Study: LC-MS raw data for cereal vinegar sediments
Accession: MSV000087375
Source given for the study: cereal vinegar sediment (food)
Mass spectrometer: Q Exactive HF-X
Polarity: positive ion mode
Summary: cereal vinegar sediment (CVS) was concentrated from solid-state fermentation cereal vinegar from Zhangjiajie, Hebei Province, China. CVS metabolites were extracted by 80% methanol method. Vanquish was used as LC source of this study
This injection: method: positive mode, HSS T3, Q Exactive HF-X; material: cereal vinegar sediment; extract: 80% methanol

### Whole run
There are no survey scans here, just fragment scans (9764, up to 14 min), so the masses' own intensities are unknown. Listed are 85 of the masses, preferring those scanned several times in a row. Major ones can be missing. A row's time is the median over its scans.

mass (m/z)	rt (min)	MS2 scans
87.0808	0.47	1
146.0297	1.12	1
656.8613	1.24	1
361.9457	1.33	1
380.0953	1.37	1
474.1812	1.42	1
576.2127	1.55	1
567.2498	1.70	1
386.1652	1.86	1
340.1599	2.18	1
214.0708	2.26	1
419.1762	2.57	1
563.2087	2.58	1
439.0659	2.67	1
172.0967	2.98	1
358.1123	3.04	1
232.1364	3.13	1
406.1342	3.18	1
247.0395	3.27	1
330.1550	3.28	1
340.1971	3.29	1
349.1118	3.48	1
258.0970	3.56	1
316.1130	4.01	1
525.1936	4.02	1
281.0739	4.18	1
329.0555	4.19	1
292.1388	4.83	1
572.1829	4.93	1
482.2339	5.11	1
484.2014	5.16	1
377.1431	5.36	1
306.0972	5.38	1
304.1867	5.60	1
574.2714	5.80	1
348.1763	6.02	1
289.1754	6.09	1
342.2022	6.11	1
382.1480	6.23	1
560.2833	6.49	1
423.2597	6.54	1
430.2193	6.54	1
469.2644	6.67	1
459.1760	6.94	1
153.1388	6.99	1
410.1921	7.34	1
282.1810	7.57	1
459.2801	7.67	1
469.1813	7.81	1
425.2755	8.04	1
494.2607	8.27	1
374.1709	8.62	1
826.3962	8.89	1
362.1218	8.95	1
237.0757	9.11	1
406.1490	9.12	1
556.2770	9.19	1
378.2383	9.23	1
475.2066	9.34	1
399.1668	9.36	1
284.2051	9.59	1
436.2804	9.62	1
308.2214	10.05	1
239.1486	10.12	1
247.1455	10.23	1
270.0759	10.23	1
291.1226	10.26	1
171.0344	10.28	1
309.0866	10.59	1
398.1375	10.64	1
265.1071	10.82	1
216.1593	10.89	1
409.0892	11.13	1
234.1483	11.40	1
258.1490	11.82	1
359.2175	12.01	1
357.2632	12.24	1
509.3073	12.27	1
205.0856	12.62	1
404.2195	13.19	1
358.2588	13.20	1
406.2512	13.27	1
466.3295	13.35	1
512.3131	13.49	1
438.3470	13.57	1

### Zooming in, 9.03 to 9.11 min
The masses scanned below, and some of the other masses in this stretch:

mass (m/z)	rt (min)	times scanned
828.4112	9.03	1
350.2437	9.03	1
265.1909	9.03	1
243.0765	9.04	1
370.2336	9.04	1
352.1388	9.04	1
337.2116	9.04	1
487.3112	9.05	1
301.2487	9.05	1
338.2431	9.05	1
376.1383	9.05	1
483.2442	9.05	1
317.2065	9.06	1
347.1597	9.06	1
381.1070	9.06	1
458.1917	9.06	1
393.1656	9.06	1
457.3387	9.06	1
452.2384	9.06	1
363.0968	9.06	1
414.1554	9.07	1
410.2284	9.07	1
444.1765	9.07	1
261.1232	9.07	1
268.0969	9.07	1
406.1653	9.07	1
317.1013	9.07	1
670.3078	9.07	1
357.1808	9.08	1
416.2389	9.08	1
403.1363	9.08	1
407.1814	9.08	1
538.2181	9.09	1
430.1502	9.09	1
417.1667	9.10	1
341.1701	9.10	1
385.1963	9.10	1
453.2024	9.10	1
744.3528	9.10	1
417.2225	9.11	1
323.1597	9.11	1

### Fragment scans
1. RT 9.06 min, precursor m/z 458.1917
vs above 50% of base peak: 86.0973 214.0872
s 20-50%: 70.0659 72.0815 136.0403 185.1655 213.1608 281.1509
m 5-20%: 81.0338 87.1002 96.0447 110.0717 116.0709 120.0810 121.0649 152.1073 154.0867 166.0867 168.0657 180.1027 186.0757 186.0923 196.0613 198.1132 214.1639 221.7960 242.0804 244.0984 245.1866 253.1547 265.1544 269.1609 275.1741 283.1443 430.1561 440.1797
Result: Best ion formula, uncertain: C23H28N3O7+. (p = 0.56).
Annotated peaks: 70.0659 C4H8N+; 72.0815 C4H10N+; 81.0338 C5H5O+; 86.0973 C5H12N+; 96.0447 C5H6NO+; 110.0717 C5H8N3+; 116.0709 C5H10NO2+; 120.0810 C8H10N+; 121.0649 C8H9O+; 136.0403 C7H6NO2+; 152.1073 C9H14NO+; 154.0867 C8H12NO2+; 166.0867 C9H12NO2+; 168.0657 C8H10NO3+; 180.1027 C10H14NO2+; 185.1655 C10H21N2O+; 186.0923 C12H12NO+; 196.0613 C9H10NO4+; 198.1132 C10H16NO3+; 213.1608 C11H21N2O2+; 214.0872 C13H12NO2+; 244.0984 C14H14NO3+; 281.1509 C14H21N2O4+ loss of C9H7NO3; 283.1443 C17H19N2O2+ loss of C6H9NO5

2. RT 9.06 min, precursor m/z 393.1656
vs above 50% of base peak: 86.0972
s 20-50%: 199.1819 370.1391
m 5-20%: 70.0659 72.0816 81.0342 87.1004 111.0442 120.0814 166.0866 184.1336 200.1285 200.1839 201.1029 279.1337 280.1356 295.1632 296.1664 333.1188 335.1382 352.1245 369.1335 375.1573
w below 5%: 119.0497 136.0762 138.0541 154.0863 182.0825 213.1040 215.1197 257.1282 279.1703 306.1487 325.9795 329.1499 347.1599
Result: Best ion formula, uncertain: C19H25N2O7+. (p = 0.72).
Annotated peaks: 70.0659 C4H8N+; 72.0816 C4H10N+; 81.0342 C5H5O+; 86.0972 C5H12N+; 111.0442 C6H7O2+; 119.0497 C8H7O+; 120.0814 C8H10N+; 136.0762 C8H10NO+; 154.0863 C8H12NO2+; 166.0866 C9H12NO2+; 182.0825 C9H12NO3+; 184.1336 C10H18NO2+; 200.1285 C10H18NO3+ loss of C9H7NO4; 201.1029 C12H13N2O+ loss of C7H12O6; 213.1040 C13H13N2O+ loss of C6H12O6; 215.1197 C13H15N2O+ loss of C6H10O6; 329.1499 C18H21N2O4+ loss of CH2O2 + H2O; 375.1573 C19H23N2O6+ loss of H2O

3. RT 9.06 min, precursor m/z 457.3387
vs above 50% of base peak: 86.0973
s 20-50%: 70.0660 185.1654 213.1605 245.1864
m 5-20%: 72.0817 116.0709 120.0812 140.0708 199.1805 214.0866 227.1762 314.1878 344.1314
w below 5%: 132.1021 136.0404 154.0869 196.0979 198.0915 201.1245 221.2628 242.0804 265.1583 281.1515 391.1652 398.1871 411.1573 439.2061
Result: Ion C23H45N4O5+, likely [M+H]+ of C23H44N4O5; structure open. (p = 0.96).
Annotated peaks: 70.0660 C4H8N+; 72.0817 C4H10N+; 86.0973 C5H12N+; 116.0709 C5H10NO2+; 120.0812 C8H10N+; 140.0708 C7H10NO2+; 154.0869 C8H12NO2+; 185.1654 C10H21N2O+; 199.1805 C11H23N2O+; 213.1605 C11H21N2O2+; 214.0866 C13H12NO2+; 227.1762 C12H23N2O2+; 245.1864 C12H25N2O3+

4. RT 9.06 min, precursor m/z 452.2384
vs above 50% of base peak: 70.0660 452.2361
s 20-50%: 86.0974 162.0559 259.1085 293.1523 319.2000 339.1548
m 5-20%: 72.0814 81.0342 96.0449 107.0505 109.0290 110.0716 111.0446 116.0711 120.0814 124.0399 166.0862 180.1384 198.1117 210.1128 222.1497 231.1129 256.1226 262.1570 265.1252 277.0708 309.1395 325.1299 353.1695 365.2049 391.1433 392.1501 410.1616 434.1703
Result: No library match. No confident formula. By mass alone: 124.0399 C6H6NO2+, 120.0814 C8H10N+, 116.0711 C5H10NO2+, 111.0446 C6H7O2+, 110.0716 C5H8N3+, 109.0290 C6H5O2+, 96.0449 C5H6NO+, 86.0974 C5H12N+, 81.0342 C5H5O+, 72.0814 C4H10N+, 70.0660 C4H8N+. Possible markers: 120.0814 (phenylalanine immonium), 110.0716 (histidine immonium), 86.0974 (leucine or isoleucine immonium).

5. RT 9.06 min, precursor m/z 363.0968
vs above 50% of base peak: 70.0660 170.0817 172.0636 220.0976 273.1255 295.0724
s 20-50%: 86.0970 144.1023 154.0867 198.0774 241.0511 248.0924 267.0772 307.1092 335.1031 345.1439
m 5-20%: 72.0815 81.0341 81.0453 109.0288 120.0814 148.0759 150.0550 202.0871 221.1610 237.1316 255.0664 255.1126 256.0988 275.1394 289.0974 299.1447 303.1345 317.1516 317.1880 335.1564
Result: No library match. No confident formula. Precursor loses CO to 335.1031, C2H2O3 to 289.0974. By mass alone: 170.0817 C8H12NO3+, 154.0867 C8H12NO2+, 144.1023 C7H14NO2+, 120.0814 C8H10N+, 109.0288 C6H5O2+, 86.0970 C5H12N+, 81.0453 C4H5N2+, 81.0341 C5H5O+, 72.0815 C4H10N+, 70.0660 C4H8N+. Possible markers: 120.0814 (phenylalanine immonium), 86.0970 (leucine or isoleucine immonium), 70.0660 (proline immonium).

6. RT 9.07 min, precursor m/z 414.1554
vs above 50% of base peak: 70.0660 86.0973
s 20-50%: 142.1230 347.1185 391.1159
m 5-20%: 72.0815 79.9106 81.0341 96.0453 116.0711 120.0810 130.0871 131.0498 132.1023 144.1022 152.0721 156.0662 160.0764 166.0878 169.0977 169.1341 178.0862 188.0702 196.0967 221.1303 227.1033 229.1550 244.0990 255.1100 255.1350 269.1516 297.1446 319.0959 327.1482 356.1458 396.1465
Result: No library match. No confident formula. Precursor loses H2O to 396.1465. By mass alone: 169.1341 C9H17N2O+, 169.0977 C8H13N2O2+, 156.0662 C7H10NO3+, 144.1022 C7H14NO2+, 142.1230 C8H16NO+, 132.1023 C6H14NO2+, 130.0871 C6H12NO2+, 120.0810 C8H10N+, 116.0711 C5H10NO2+, 96.0453 C5H6NO+, 86.0973 C5H12N+, 81.0341 C5H5O+, 72.0815 C4H10N+, 70.0660 C4H8N+. Possible markers: 120.0810 (phenylalanine immonium), 86.0973 (leucine or isoleucine immonium), 70.0660 (proline immonium).

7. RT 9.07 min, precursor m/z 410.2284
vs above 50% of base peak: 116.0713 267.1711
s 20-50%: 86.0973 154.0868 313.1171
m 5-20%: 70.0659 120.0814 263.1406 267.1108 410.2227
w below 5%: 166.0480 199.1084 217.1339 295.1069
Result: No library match. Candidate ion formulas, none certain: C20H32N3O6+ 0.41. By mass alone: 154.0868 C8H12NO2+, 120.0814 C8H10N+, 116.0713 C5H10NO2+, 86.0973 C5H12N+, 70.0659 C4H8N+. Possible markers: 86.0973 (leucine or isoleucine immonium), 70.0659 (proline immonium).

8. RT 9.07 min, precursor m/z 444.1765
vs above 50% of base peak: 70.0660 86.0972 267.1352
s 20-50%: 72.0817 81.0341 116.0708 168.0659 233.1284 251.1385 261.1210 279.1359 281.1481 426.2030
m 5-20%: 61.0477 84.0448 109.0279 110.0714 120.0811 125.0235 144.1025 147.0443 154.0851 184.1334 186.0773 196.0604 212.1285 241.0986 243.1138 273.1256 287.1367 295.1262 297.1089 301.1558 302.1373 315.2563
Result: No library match. No confident formula. Precursor loses C8H13NO5 to 241.0986. By mass alone: 144.1025 C7H14NO2+, 125.0235 C6H5O3+, 120.0811 C8H10N+, 116.0708 C5H10NO2+, 110.0714 C5H8N3+, 86.0972 C5H12N+, 84.0448 C4H6NO+, 81.0341 C5H5O+, 70.0660 C4H8N+. Possible markers: 120.0811 (phenylalanine immonium), 86.0972 (leucine or isoleucine immonium), 70.0660 (proline immonium).

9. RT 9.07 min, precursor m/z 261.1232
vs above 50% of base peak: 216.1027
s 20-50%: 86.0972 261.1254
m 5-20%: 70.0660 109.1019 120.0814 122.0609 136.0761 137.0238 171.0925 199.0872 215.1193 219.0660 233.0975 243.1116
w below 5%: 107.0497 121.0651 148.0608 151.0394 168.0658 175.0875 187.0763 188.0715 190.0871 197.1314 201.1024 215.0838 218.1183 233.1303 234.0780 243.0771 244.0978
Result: The ion is C14H17N2O3+. (p = 1.00).
Annotated peaks: 70.0660 C4H8N+ loss of C10H9NO3; 86.0972 C5H12N+ loss of C9H5NO3; 109.1019 C8H13+ loss of C6H4N2O3; 120.0814 C8H10N+ loss of C6H7NO3; 121.0651 C8H9O+ loss of C6H8N2O2; 122.0609 C7H8NO+ loss of C7H9NO2; 136.0761 C8H10NO+ loss of C6H7NO2; 137.0238 C7H5O3+ loss of C7H12N2; 151.0394 C8H7O3+ loss of C6H10N2; 168.0658 C8H10NO3+ loss of C6H7N; 171.0925 C11H11N2+ loss of C3H6O3; 187.0763 C12H11O2+ loss of C2H6N2O; 188.0715 C11H10NO2+ loss of C3H7NO; 199.0872 C12H11N2O+ loss of C2H6O2; 215.1193 C13H15N2O+ loss of CH2O2; 216.1027 C13H14NO2+ loss of CH3NO; 233.1303 C13H17N2O2+ loss of CO; 261.1254 C14H17N2O3+ precursor

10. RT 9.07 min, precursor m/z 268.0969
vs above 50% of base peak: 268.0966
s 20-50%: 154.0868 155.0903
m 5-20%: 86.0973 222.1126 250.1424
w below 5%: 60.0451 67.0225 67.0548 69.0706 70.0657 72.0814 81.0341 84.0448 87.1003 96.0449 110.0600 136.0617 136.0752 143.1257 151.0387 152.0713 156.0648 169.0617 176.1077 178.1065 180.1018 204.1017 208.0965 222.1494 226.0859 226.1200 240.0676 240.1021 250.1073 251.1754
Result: Best ion formula, uncertain: C16H14NO3+. This ion alone may not settle the call.

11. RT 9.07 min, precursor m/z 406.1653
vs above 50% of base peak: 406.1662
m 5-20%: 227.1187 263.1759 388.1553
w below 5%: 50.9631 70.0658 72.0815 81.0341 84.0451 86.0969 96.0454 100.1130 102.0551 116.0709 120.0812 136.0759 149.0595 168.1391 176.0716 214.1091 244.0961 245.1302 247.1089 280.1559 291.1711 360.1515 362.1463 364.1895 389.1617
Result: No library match. No confident formula. By mass alone: 168.1391 C10H18NO+, 136.0759 C8H10NO+, 120.0812 C8H10N+, 116.0709 C5H10NO2+, 102.0551 C4H8NO2+, 100.1130 C6H14N+, 96.0454 C5H6NO+, 86.0969 C5H12N+, 84.0451 C4H6NO+, 81.0341 C5H5O+, 72.0815 C4H10N+, 70.0658 C4H8N+. Possible markers: 86.0969 (leucine or isoleucine immonium), 70.0658 (proline immonium).

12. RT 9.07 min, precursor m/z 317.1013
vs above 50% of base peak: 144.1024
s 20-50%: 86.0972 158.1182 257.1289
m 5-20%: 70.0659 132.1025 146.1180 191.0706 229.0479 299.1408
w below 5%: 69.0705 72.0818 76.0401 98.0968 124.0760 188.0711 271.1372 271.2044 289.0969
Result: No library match. No confident formula. By mass alone: 158.1182 C8H16NO2+, 146.1180 C7H16NO2+, 144.1024 C7H14NO2+, 132.1025 C6H14NO2+, 86.0972 C5H12N+, 70.0659 C4H8N+. Possible markers: 86.0972 (leucine or isoleucine immonium).

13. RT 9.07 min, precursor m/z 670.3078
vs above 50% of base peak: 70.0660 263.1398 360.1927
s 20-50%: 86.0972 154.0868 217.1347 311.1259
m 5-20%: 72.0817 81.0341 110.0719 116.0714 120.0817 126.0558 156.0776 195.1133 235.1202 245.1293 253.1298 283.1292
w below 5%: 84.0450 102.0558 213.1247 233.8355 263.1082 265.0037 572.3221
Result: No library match. Candidate ion formulas, none certain: C36H45N3NaO8+ 0.18. By mass alone: 156.0776 C6H10N3O2+, 154.0868 C8H12NO2+, 126.0558 C6H8NO2+, 120.0817 C8H10N+, 116.0714 C5H10NO2+, 110.0719 C5H8N3+, 86.0972 C5H12N+, 81.0341 C5H5O+, 70.0660 C4H8N+. Possible markers: 86.0972 (leucine or isoleucine immonium), 70.0660 (proline immonium).

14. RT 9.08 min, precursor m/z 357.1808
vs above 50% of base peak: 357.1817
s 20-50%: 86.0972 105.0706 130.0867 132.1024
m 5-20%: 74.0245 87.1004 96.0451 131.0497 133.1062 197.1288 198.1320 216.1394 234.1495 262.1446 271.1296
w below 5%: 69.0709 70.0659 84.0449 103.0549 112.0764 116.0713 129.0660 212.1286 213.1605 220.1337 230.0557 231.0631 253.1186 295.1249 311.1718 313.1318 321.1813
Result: Precursor ion composition C20H25N2O4+; no structure assigned.
Annotated peaks: 69.0709 C5H9+; 70.0659 C4H8N+; 74.0245 C2H4NO2+; 84.0449 C4H6NO+; 86.0972 C5H12N+; 96.0451 C5H6NO+; 103.0549 C8H7+; 105.0706 C8H9+; 112.0764 C6H10NO+; 116.0713 C5H10NO2+; 129.0660 C5H9N2O2+; 130.0867 C6H12NO2+; 131.0497 C9H7O+; 132.1024 C6H14NO2+; 197.1288 C10H17N2O2+ loss of C10H8O2; 212.1286 C11H18NO3+ loss of C9H7NO; 216.1394 C14H18NO+ loss of C6H7NO3; 220.1337 C13H18NO2+ loss of C7H7NO2; 234.1495 C14H20NO2+ loss of C6H5NO2; 262.1446 C15H20NO3+ loss of C5H5NO; 357.1817 C20H25N2O4+ precursor

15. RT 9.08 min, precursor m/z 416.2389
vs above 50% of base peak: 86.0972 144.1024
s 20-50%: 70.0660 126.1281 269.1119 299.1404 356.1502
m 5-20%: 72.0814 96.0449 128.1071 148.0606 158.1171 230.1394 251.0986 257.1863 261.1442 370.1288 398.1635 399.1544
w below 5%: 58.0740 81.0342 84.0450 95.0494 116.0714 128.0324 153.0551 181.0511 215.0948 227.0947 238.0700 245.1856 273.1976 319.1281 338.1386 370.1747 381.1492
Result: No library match. Candidate ion formulas, none certain: C19H34N3O7+ 0.48. By mass alone: 144.1024 C7H14NO2+, 128.1071 C7H14NO+, 126.1281 C8H16N+, 96.0449 C5H6NO+, 86.0972 C5H12N+, 72.0814 C4H10N+, 70.0660 C4H8N+. Possible markers: 86.0972 (leucine or isoleucine immonium), 70.0660 (proline immonium).

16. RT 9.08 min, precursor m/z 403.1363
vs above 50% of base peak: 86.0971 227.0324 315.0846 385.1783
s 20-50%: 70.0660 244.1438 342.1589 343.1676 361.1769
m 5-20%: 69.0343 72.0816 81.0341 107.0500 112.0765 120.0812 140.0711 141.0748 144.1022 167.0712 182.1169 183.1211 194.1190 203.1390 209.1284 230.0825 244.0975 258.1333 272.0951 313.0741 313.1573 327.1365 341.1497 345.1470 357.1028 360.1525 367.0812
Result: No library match. No confident formula. By mass alone: 167.0712 C9H11O3+, 144.1022 C7H14NO2+, 140.0711 C7H10NO2+, 120.0812 C8H10N+, 112.0765 C6H10NO+, 107.0500 C7H7O+, 86.0971 C5H12N+, 81.0341 C5H5O+, 72.0816 C4H10N+, 70.0660 C4H8N+, 69.0343 C4H5O+. Possible markers: 86.0971 (leucine or isoleucine immonium), 70.0660 (proline immonium).

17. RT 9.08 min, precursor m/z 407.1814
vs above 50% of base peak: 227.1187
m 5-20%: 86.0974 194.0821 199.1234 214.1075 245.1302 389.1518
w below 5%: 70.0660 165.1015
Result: Best ion formula, uncertain: C20H27N2O7+. A better scan would help confirm this. (p = 0.77).
Annotated peaks: 70.0660 C4H8N+; 86.0974 C5H12N+; 194.0821 C10H12NO3+; 199.1234 C13H15N2+; 214.1075 C10H16NO4+ loss of C10H11NO3; 227.1187 C14H15N2O+ loss of C6H12O6; 245.1302 C14H17N2O2+ loss of C6H10O5

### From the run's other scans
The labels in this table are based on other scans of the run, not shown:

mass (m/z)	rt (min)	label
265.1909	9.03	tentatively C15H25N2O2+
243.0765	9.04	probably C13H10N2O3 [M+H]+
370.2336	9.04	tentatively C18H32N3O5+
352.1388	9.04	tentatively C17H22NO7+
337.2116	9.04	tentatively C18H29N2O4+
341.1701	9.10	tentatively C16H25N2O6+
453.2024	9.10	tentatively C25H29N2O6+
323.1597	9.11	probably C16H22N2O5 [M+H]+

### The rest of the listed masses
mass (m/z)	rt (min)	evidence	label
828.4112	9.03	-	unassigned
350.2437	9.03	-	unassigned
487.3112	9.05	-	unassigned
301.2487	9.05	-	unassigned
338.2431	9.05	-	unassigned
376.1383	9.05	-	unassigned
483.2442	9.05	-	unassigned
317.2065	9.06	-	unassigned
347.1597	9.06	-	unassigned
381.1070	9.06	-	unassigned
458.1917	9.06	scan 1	tentatively C23H28N3O7+
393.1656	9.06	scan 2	tentatively C19H25N2O7+
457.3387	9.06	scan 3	probably C23H44N4O5 [M+H]+
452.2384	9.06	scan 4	unassigned
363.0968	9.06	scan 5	unassigned
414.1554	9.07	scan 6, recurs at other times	unassigned (perhaps background, or a peak's tail)
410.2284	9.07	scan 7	unassigned
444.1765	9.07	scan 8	unassigned
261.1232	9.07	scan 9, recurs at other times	C14H17N2O3+ (perhaps background, or a peak's tail)
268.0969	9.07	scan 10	tentatively C16H14NO3+
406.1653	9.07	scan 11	unassigned
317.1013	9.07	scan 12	unassigned
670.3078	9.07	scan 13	unassigned
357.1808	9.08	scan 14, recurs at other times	C20H25N2O4+ (perhaps background, or a peak's tail)
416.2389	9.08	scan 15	unassigned
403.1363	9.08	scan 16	unassigned
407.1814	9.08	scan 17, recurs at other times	tentatively C20H27N2O7+ (perhaps background, or a peak's tail)
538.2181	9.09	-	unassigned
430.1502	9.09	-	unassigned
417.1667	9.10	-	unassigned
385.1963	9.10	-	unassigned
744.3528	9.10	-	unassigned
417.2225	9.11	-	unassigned